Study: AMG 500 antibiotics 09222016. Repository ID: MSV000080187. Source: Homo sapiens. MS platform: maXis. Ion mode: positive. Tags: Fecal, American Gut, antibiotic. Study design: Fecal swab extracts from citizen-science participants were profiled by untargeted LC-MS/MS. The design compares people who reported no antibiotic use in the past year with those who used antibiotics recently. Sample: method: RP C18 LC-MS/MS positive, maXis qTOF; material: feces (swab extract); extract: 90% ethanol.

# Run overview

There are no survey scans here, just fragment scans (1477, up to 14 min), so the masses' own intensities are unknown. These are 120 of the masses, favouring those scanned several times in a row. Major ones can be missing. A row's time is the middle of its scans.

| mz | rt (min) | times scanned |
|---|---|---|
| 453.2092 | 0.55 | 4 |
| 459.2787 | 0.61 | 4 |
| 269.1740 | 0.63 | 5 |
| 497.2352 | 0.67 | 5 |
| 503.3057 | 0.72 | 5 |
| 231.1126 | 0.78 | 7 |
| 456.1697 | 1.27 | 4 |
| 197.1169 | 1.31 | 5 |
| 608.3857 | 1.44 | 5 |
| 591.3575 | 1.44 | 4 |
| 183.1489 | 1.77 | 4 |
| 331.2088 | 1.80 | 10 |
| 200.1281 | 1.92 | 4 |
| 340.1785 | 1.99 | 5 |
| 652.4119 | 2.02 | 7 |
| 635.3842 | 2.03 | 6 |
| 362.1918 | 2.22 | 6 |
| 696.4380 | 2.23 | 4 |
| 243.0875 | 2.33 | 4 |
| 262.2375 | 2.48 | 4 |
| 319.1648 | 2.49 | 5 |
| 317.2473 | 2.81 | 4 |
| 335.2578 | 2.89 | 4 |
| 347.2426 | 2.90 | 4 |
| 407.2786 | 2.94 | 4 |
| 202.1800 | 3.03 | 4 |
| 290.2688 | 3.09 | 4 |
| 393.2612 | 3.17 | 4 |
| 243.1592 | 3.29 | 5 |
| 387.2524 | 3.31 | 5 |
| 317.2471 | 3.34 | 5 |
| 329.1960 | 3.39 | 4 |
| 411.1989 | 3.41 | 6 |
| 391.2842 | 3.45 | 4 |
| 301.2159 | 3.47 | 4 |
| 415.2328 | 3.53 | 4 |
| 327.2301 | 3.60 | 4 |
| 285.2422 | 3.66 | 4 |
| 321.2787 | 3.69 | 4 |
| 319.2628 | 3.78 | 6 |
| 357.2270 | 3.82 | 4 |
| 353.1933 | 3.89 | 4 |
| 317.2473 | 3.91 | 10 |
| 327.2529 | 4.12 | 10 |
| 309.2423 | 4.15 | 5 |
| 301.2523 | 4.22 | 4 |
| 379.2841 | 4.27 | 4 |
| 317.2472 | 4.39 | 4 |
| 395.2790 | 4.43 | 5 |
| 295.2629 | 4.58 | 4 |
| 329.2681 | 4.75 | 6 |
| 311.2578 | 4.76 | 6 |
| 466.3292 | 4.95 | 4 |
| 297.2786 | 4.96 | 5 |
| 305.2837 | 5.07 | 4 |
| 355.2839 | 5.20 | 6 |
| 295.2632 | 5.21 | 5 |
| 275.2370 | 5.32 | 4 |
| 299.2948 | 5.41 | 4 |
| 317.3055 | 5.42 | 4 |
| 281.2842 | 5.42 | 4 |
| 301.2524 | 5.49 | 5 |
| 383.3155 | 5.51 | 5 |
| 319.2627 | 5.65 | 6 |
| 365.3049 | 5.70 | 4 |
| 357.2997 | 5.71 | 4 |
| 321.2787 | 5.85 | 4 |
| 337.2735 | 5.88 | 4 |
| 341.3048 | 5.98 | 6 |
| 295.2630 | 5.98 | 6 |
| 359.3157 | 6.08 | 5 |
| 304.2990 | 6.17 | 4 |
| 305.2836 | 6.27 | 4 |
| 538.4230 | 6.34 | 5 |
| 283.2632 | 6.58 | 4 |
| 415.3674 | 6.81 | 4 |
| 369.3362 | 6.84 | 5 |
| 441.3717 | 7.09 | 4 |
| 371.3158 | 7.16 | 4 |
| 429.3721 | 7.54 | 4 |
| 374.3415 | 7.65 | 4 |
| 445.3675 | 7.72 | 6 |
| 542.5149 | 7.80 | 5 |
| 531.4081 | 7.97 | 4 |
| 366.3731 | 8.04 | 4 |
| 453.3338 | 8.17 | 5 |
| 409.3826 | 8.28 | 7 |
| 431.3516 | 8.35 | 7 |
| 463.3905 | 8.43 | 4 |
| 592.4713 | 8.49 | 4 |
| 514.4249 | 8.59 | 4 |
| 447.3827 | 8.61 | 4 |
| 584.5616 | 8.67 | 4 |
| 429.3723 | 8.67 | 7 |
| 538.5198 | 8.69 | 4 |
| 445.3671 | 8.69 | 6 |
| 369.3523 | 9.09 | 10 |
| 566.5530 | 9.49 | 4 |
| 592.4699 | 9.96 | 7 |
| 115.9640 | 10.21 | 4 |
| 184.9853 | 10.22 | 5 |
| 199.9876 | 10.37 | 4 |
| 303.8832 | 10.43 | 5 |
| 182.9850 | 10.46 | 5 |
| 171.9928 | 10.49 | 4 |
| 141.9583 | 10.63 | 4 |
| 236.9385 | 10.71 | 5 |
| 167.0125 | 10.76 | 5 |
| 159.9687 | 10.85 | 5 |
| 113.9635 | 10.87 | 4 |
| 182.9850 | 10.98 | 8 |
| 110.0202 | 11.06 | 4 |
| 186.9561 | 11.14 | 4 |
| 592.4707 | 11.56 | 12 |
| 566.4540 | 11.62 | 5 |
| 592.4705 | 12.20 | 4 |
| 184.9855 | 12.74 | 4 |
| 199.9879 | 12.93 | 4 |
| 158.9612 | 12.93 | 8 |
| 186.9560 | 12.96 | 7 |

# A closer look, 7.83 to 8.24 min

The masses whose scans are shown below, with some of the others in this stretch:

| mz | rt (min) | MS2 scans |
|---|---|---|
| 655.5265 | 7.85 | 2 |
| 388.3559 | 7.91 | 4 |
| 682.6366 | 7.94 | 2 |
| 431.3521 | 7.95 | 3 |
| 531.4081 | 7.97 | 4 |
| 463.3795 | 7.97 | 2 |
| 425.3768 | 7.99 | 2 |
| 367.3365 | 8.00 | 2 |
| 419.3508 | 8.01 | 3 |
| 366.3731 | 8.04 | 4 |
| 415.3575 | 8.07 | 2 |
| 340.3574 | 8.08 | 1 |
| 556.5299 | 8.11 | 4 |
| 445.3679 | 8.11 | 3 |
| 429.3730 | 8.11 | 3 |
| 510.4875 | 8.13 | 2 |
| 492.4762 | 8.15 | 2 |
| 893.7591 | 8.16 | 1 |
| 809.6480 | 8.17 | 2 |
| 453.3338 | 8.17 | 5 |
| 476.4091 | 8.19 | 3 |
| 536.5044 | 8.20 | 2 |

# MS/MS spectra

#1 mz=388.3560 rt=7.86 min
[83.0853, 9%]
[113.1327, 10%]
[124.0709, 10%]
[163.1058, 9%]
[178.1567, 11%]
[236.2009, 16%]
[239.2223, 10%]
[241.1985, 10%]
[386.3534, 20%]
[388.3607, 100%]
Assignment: Small ions: 113.1327 C8H17+, 83.0853 C6H11+. No formula scored well. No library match.

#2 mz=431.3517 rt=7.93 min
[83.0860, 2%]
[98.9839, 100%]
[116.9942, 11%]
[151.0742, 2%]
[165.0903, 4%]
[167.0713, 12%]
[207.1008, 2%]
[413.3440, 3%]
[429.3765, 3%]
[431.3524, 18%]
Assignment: Best ion formula, uncertain: C28H47O3+. This scan alone may not settle the call. Much of the strong signal is not assigned to this ion.

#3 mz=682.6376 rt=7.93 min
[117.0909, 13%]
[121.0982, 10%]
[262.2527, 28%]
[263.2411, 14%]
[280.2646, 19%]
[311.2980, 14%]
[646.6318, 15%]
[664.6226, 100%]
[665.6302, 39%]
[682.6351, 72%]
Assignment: C42H84NO5+; most likely C42H83NO5 as [M+H]+. No structure assigned. This scan alone may not settle the call. (p = 0.82).
Fragment ions:
  682.6351: C42H84NO5+ (precursor)
  664.6226: C42H82NO4+
  262.2527: C18H32N+
  117.0909: C6H13O2+

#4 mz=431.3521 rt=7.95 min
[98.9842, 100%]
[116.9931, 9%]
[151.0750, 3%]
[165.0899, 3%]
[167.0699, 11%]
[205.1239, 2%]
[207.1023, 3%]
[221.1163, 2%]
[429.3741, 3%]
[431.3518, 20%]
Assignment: Best ion formula, uncertain: C28H47O3+. This scan alone may not settle the call. Much of the strong signal is not assigned to this ion.

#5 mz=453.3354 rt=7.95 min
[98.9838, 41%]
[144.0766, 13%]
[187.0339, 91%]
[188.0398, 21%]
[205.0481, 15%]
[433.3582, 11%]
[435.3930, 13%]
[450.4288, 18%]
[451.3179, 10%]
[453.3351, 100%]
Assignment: Best ion formula, uncertain: C30H45O3+. Much of the strong signal is not assigned to this ion.

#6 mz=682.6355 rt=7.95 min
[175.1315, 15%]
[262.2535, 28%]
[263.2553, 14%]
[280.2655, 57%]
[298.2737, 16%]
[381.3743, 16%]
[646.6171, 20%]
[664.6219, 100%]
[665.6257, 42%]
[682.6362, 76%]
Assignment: C42H84NO5+; most likely C42H83NO5 as [M+H]+. No structure assigned.

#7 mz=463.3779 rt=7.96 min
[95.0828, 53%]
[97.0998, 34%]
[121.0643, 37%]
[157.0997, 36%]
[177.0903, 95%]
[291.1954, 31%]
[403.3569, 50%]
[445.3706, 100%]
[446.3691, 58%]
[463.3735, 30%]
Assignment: Best ion formula, uncertain: C29H51O4+.

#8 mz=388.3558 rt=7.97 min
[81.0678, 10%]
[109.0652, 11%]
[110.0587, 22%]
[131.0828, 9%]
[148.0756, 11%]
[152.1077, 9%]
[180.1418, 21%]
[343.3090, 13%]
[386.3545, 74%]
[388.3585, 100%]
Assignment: Small ions: 109.0652 C7H9O+. No formula scored well. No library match.

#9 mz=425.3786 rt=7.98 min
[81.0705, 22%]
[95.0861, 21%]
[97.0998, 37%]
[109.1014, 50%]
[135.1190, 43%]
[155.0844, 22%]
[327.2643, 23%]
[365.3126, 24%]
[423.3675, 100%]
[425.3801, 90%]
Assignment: Small ions: 109.1014 C8H13+, 95.0861 C7H11+, 81.0705 C6H9+. No formula scored well. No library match.

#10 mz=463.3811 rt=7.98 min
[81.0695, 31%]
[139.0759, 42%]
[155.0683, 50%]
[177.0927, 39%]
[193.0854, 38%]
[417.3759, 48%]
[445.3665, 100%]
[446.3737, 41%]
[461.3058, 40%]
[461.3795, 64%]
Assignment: Precursor loses CH2O2 to 417.3759. Small ions: 139.0759 C8H11O2+, 81.0695 C6H9+. No formula scored well. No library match.

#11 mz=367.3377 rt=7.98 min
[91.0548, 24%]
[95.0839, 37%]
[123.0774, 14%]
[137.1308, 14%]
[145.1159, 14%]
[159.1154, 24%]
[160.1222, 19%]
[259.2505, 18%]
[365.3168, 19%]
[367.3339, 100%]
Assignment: Small ions: 91.0548 C7H7+. Possible markers: 91.0548 (benzyl or tropylium). No formula scored well. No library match.

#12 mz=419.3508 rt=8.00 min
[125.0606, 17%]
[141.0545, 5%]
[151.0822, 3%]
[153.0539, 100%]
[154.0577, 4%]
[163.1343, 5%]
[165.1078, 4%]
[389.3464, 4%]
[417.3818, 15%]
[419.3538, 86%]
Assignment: Best ion formula, uncertain: C27H47O3+. This scan alone may not settle the call. (p = 0.80).
Fragment ions:
  419.3538: C27H47O3+ (precursor)
  153.0539: C8H9O3+
  141.0545: C7H9O3+

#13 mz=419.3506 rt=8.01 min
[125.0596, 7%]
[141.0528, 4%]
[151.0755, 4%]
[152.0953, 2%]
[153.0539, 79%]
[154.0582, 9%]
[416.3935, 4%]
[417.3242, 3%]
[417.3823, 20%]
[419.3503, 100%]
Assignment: Best ion formula, uncertain: C27H47O3+. This scan alone may not settle the call. (p = 0.79).
Fragment ions:
  419.3503: C27H47O3+ (precursor)
  153.0539: C8H9O3+
  151.0755: C9H11O2+
  125.0596: C7H9O2+

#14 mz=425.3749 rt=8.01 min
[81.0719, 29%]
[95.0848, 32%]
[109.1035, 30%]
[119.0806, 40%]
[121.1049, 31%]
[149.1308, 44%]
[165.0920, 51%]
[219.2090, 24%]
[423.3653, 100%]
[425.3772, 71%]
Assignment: Ion formula C30H49O+; adduct and structure open. This scan alone may not settle the call. Much of the strong signal is not assigned to this ion.

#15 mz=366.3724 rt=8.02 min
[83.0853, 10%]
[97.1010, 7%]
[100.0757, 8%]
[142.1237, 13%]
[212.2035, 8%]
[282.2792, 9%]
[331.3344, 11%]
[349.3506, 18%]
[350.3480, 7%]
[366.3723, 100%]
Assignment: Best ion formula, uncertain: C24H48NO+.

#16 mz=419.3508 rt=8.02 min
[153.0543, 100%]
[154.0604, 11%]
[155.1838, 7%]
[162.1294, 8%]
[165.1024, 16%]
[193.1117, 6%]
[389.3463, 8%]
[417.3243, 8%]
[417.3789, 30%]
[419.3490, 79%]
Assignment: Best ion formula, uncertain: C27H47O3+. (p = 0.81). Class: Prenol lipids.
Fragment ions:
  419.3490: C27H47O3+ (precursor)
  153.0543: C8H9O3+

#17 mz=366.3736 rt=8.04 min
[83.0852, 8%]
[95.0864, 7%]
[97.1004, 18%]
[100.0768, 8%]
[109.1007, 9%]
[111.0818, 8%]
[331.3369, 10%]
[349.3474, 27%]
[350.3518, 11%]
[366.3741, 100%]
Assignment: C24H48NO+; most likely C24H47NO as [M+H]+. No structure assigned. (p = 0.89).
Fragment ions:
  366.3741: C24H48NO+ (precursor)
  349.3474: C24H45O+
  331.3369: C24H43+
  109.1007: C8H13+
  97.1004: C7H13+
  95.0864: C7H11+
  83.0852: C6H11+

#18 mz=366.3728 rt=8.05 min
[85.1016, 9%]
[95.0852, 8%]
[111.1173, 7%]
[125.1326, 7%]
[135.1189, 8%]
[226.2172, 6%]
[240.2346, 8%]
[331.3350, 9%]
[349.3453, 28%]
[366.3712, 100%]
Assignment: Likely the lipid FA 24:1 amide (C24H47NO, [M+H]+). (p = 0.75).
Fragment ions:
  366.3712: C24H48NO+ (precursor)
  349.3453: C24H45O+
  331.3350: C24H43+
  226.2172: C14H28NO+
  125.1326: C9H17+
  111.1173: C8H15+
  95.0852: C7H11+
  85.1016: C6H13+

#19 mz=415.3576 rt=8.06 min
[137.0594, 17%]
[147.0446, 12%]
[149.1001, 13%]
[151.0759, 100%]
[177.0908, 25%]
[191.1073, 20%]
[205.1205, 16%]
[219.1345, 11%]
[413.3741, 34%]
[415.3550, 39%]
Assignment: Best ion formula, uncertain: C28H47O2+. (p = 0.59). Class: Prenol lipids.
Fragment ions:
  415.3550: C28H47O2+ (precursor)
  191.1073: C12H15O2+
  177.0908: C11H13O2+
  151.0759: C9H11O2+
  147.0446: C9H7O2+
  137.0594: C8H9O2+
Chance of each structure for C28H46O2 [M+H]+:
  0.14 CC(=CCCC1(C)CCc2cc(O)c(C)c(C)c2O1)CCCC(C)CCCC(C)C
  0.08 CC(=CCCC1(C)CCc2c(C)c(O)cc(C)c2O1)CCCC(C)CCCC(C)C
  0.07 CC(C)=CCCC(C)CCCC(C)CCCC1(C)CCc2cc(O)c(C)c(C)c2O1
  0.06 dehydro-gamma-tocopherol, Cc1c(O)cc2c(c1C)OC(C)(CCCC(C)CCCC(C)CCCC(C)C)C=C2
  0.06 CC(=CCCC(C)CCCC1(C)CCc2c(C)c(O)cc(C)c2O1)CCCC(C)C
  0.59 other

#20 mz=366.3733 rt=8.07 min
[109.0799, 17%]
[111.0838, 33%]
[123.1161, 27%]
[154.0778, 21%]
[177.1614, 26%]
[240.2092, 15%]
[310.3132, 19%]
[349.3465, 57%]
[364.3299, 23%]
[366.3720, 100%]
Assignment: A weak lead: FA 24:1 amide, C24H47NO, [M+H]+.

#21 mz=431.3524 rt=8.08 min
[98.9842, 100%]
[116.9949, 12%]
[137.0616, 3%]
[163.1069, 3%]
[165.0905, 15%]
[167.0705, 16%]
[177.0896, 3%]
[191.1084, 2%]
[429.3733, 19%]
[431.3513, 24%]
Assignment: Best ion formula, uncertain: C28H47O3+. This scan alone may not settle the call. Much of the strong signal is not assigned to this ion.

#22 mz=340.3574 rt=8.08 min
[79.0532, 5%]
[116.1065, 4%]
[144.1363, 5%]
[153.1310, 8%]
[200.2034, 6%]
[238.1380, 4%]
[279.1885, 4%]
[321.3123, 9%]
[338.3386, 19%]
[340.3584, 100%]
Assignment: Ion formula C22H46NO+; adduct and structure open. This scan alone may not settle the call.

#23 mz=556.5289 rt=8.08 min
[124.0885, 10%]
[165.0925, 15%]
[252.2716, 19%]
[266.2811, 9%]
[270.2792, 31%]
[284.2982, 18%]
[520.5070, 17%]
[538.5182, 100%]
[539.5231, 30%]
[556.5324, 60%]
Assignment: A weak lead: Cer 34:0;O3, C34H69NO4, [M+H]+. This scan alone may not settle the call. (p = 0.54).
Fragment ions:
  556.5324: C34H70NO4+ (precursor)
  538.5182: C34H68NO3+
  520.5070: C34H66NO2+
  270.2792: C17H36NO+

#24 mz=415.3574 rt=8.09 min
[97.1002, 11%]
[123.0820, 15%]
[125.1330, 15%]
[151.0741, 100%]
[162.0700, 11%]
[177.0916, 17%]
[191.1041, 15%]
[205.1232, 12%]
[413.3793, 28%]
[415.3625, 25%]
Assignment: Best ion formula, uncertain: C28H47O2+. (p = 0.56). Class: Prenol lipids.
Fragment ions:
  177.0916: C11H13O2+
  151.0741: C9H11O2+
  125.1330: C9H17+
  97.1002: C7H13+
Chance of each structure for C28H46O2 [M+H]+:
  0.07 dehydro-gamma-tocopherol, Cc1c(O)cc2c(c1C)OC(C)(CCCC(C)CCCC(C)CCCC(C)C)C=C2
  0.07 CC(=CCCC1(C)CCc2c(C)c(O)cc(C)c2O1)CCCC(C)CCCC(C)C
  0.07 CC(=CCCC1(C)CCc2cc(O)c(C)c(C)c2O1)CCCC(C)CCCC(C)C
  0.06 CC(C)=CCCC(C)CCCC(C)CCCC1(C)CCc2cc(O)c(C)c(C)c2O1
  0.06 CC(=CCCC(C)CCCC1(C)CCc2c(C)c(O)cc(C)c2O1)CCCC(C)C
  0.67 other

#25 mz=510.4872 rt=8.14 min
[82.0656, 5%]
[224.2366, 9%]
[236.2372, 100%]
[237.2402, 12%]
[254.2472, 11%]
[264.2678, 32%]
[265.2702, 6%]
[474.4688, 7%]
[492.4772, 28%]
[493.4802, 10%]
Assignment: Lipid: Cer 32:1;O2 (C32H63NO3, [M+H]+). Sum composition; the individual chains are not resolved.
Fragment ions:
  492.4772: C32H62NO2+
  264.2678: C18H34N+
  254.2472: C16H32NO+
  236.2372: C16H30N+
  224.2366: C15H30N+
  82.0656: C5H8N+

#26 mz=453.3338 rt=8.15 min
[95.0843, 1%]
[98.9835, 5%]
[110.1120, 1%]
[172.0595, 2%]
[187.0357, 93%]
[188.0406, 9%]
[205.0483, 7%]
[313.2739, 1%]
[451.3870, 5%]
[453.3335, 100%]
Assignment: Best ion formula, uncertain: C28H46NaO3+. (p = 0.58).
Fragment ions:
  453.3335: C28H46NaO3+ (precursor)
  187.0357: C9H8NaO3+
Chance of each structure for C28H46O3 [M+Na]+:
  0.11 Cc1c(O)cc2c(c1C=O)OC(C)(CCCC(C)CCCC(C)CCCC(C)C)CC2
  0.10 Cc1cc(O)c(C=O)c2c1OC(C)(CCCC(C)CCCC(C)CCCC(C)C)CC2
  0.06 CC(=O)c1c(O)ccc2c1OC(C)(CCCC(C)CCCC(C)CCCC(C)C)CC2
  0.04 CC(=O)c1cc2c(cc1O)OC(C)(CCCC(C)CCCC(C)CCCC(C)C)CC2
  0.69 other

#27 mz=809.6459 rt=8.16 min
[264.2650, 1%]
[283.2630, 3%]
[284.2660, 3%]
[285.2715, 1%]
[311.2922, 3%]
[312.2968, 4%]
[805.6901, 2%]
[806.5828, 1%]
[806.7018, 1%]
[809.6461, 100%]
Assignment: Best ion formula, uncertain: C46H90NaO9+. This ion alone may not settle the call.

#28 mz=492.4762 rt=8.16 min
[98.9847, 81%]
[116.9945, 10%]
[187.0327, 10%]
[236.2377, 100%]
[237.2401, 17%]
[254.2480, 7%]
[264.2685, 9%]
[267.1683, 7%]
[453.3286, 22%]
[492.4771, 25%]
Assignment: Comes out with scan 25, and together they fit one molecule, C32H63NO3, as [M+H]+ there and [M+H-H2O]+ here. Likely the lipid Cer 32:1;O2 (C32H63NO3, [M+H-H2O]+). Much of the strong signal is not assigned to this ion.

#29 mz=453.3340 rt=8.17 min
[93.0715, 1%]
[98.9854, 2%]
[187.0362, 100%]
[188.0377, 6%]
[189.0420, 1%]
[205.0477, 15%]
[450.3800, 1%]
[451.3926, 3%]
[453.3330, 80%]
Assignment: Best ion formula, uncertain: C28H46NaO3+. (p = 0.58).
Fragment ions:
  453.3330: C28H46NaO3+ (precursor)
  187.0362: C9H8NaO3+
Chance of each structure for C28H46O3 [M+Na]+:
  0.11 Cc1c(O)cc2c(c1C=O)OC(C)(CCCC(C)CCCC(C)CCCC(C)C)CC2
  0.10 Cc1cc(O)c(C=O)c2c1OC(C)(CCCC(C)CCCC(C)CCCC(C)C)CC2
  0.06 CC(=O)c1c(O)ccc2c1OC(C)(CCCC(C)CCCC(C)CCCC(C)C)CC2
  0.04 CC(=O)c1cc2c(cc1O)OC(C)(CCCC(C)CCCC(C)CCCC(C)C)CC2
  0.69 other

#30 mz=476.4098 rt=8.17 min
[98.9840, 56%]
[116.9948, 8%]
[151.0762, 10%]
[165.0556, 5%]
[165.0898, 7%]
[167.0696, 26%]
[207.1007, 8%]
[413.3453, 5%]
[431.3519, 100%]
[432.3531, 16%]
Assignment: Best ion formula, uncertain: C30H54NO3+. This scan alone may not settle the call. (p = 0.69).
Fragment ions:
  431.3519: C28H47O3+
  207.1007: C12H15O3+
  167.0696: C9H11O3+
  165.0898: C10H13O2+

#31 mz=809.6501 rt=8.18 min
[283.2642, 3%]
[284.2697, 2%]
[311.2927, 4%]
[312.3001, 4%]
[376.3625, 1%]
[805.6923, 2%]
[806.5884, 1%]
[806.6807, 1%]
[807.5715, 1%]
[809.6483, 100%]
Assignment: Tentatively CCCCCCCCCCCCCCCCCC(=O)OCCOCCOCCOCCOCCOCCOC(=O)CCCCCCCCCCCCCCC or a related isomer (C46H90O9, [M+Na]+). This ion alone may not settle the call. (p = 0.54).
Fragment ions:
  809.6483: C46H90NaO9+ (precursor)
  311.2927: C20H39O2+
  283.2642: C18H35O2+

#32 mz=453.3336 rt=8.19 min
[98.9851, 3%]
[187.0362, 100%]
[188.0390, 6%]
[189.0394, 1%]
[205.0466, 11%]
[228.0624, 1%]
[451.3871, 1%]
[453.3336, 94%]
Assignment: Best ion formula, uncertain: C28H46NaO3+. (p = 0.58).
Fragment ions:
  453.3336: C28H46NaO3+ (precursor)
  187.0362: C9H8NaO3+
Chance of each structure for C28H46O3 [M+Na]+:
  0.11 Cc1c(O)cc2c(c1C=O)OC(C)(CCCC(C)CCCC(C)CCCC(C)C)CC2
  0.10 Cc1cc(O)c(C=O)c2c1OC(C)(CCCC(C)CCCC(C)CCCC(C)C)CC2
  0.06 CC(=O)c1c(O)ccc2c1OC(C)(CCCC(C)CCCC(C)CCCC(C)C)CC2
  0.04 CC(=O)c1cc2c(cc1O)OC(C)(CCCC(C)CCCC(C)CCCC(C)C)CC2
  0.69 other

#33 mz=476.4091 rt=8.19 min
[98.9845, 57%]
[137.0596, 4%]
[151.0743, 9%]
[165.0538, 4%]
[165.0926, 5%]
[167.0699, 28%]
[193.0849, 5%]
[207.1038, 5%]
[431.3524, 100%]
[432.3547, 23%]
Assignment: Best ion formula, uncertain: C30H54NO3+. This scan alone may not settle the call. (p = 0.69).
Fragment ions:
  431.3524: C28H47O3+
  193.0849: C11H13O3+
  167.0699: C9H11O3+
  165.0538: C9H9O3+
  151.0743: C9H11O2+
  137.0596: C8H9O2+

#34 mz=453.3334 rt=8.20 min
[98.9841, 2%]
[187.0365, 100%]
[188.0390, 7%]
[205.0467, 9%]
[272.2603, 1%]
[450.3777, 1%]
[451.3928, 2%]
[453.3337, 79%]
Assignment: Best ion formula, uncertain: C28H46NaO3+. (p = 0.58).
Fragment ions:
  453.3337: C28H46NaO3+ (precursor)
  187.0365: C9H8NaO3+
Chance of each structure for C28H46O3 [M+Na]+:
  0.11 Cc1c(O)cc2c(c1C=O)OC(C)(CCCC(C)CCCC(C)CCCC(C)C)CC2
  0.10 Cc1cc(O)c(C=O)c2c1OC(C)(CCCC(C)CCCC(C)CCCC(C)C)CC2
  0.06 CC(=O)c1c(O)ccc2c1OC(C)(CCCC(C)CCCC(C)CCCC(C)C)CC2
  0.04 CC(=O)c1cc2c(cc1O)OC(C)(CCCC(C)CCCC(C)CCCC(C)C)CC2
  0.69 other

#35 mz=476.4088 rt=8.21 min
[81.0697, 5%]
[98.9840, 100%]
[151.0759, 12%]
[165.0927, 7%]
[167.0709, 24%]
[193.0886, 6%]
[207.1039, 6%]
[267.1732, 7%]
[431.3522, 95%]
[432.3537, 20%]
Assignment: Best ion formula, uncertain: C30H54NO3+. This scan alone may not settle the call. (p = 0.69).
Fragment ions:
  431.3522: C28H47O3+
  167.0709: C9H11O3+
  151.0759: C9H11O2+
  81.0697: C6H9+

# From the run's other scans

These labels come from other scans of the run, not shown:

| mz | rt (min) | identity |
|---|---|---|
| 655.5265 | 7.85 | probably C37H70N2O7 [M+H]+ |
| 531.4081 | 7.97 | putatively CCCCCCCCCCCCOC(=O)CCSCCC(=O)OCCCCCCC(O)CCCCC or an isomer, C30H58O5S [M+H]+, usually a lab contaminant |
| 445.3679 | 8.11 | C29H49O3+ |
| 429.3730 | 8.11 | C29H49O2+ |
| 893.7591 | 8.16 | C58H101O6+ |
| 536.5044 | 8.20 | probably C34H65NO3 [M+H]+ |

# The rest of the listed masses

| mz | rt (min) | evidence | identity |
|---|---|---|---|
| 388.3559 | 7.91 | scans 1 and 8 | no label |
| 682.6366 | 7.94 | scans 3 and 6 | probably C42H83NO5 [M+H]+ |
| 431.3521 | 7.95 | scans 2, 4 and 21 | tentatively C28H47O3+ (the spectrum may be mixed) |
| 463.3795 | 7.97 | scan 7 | tentatively C29H51O4+ |
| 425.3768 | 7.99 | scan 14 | probably C30H49O+ (the spectrum may be mixed) |
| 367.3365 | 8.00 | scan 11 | no label |
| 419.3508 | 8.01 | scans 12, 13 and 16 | tentatively C27H47O3+ |
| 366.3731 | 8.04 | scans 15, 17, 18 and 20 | likely FA 24:1 amide, C24H47NO [M+H]+, usually a lab contaminant |
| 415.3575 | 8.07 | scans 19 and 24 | tentatively C28H47O2+ |
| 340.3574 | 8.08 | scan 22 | probably C22H46NO+ |
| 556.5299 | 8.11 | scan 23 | tentatively Cer 34:0;O3, C34H69NO4 [M+H]+ |
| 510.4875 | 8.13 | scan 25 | Cer 32:1;O2, C32H63NO3 [M+H]+ |
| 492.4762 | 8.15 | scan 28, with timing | probably [M+H-H2O]+ of the molecule that gives 510.4875 (Cer 32:1;O2) |
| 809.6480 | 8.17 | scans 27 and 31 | tentatively CCCCCCCCCCCCCCCCCC(=O)OCCOCCOCCOCCOCCOCCOC(=O)CCCCCCCCCCCCCCC or an isomer, C46H90O9 [M+Na]+, usually a lab contaminant |
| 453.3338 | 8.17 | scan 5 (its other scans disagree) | tentatively C30H45O3+ (the spectrum may be mixed) |
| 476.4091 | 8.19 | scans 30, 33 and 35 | tentatively C30H54NO3+ |

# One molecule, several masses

- At 8.13 min, 2 masses probably come from one molecule, Cer 32:1;O2 (C32H63NO3): 510.4875 [M+H]+ and 492.4762 [M+H-H2O]+.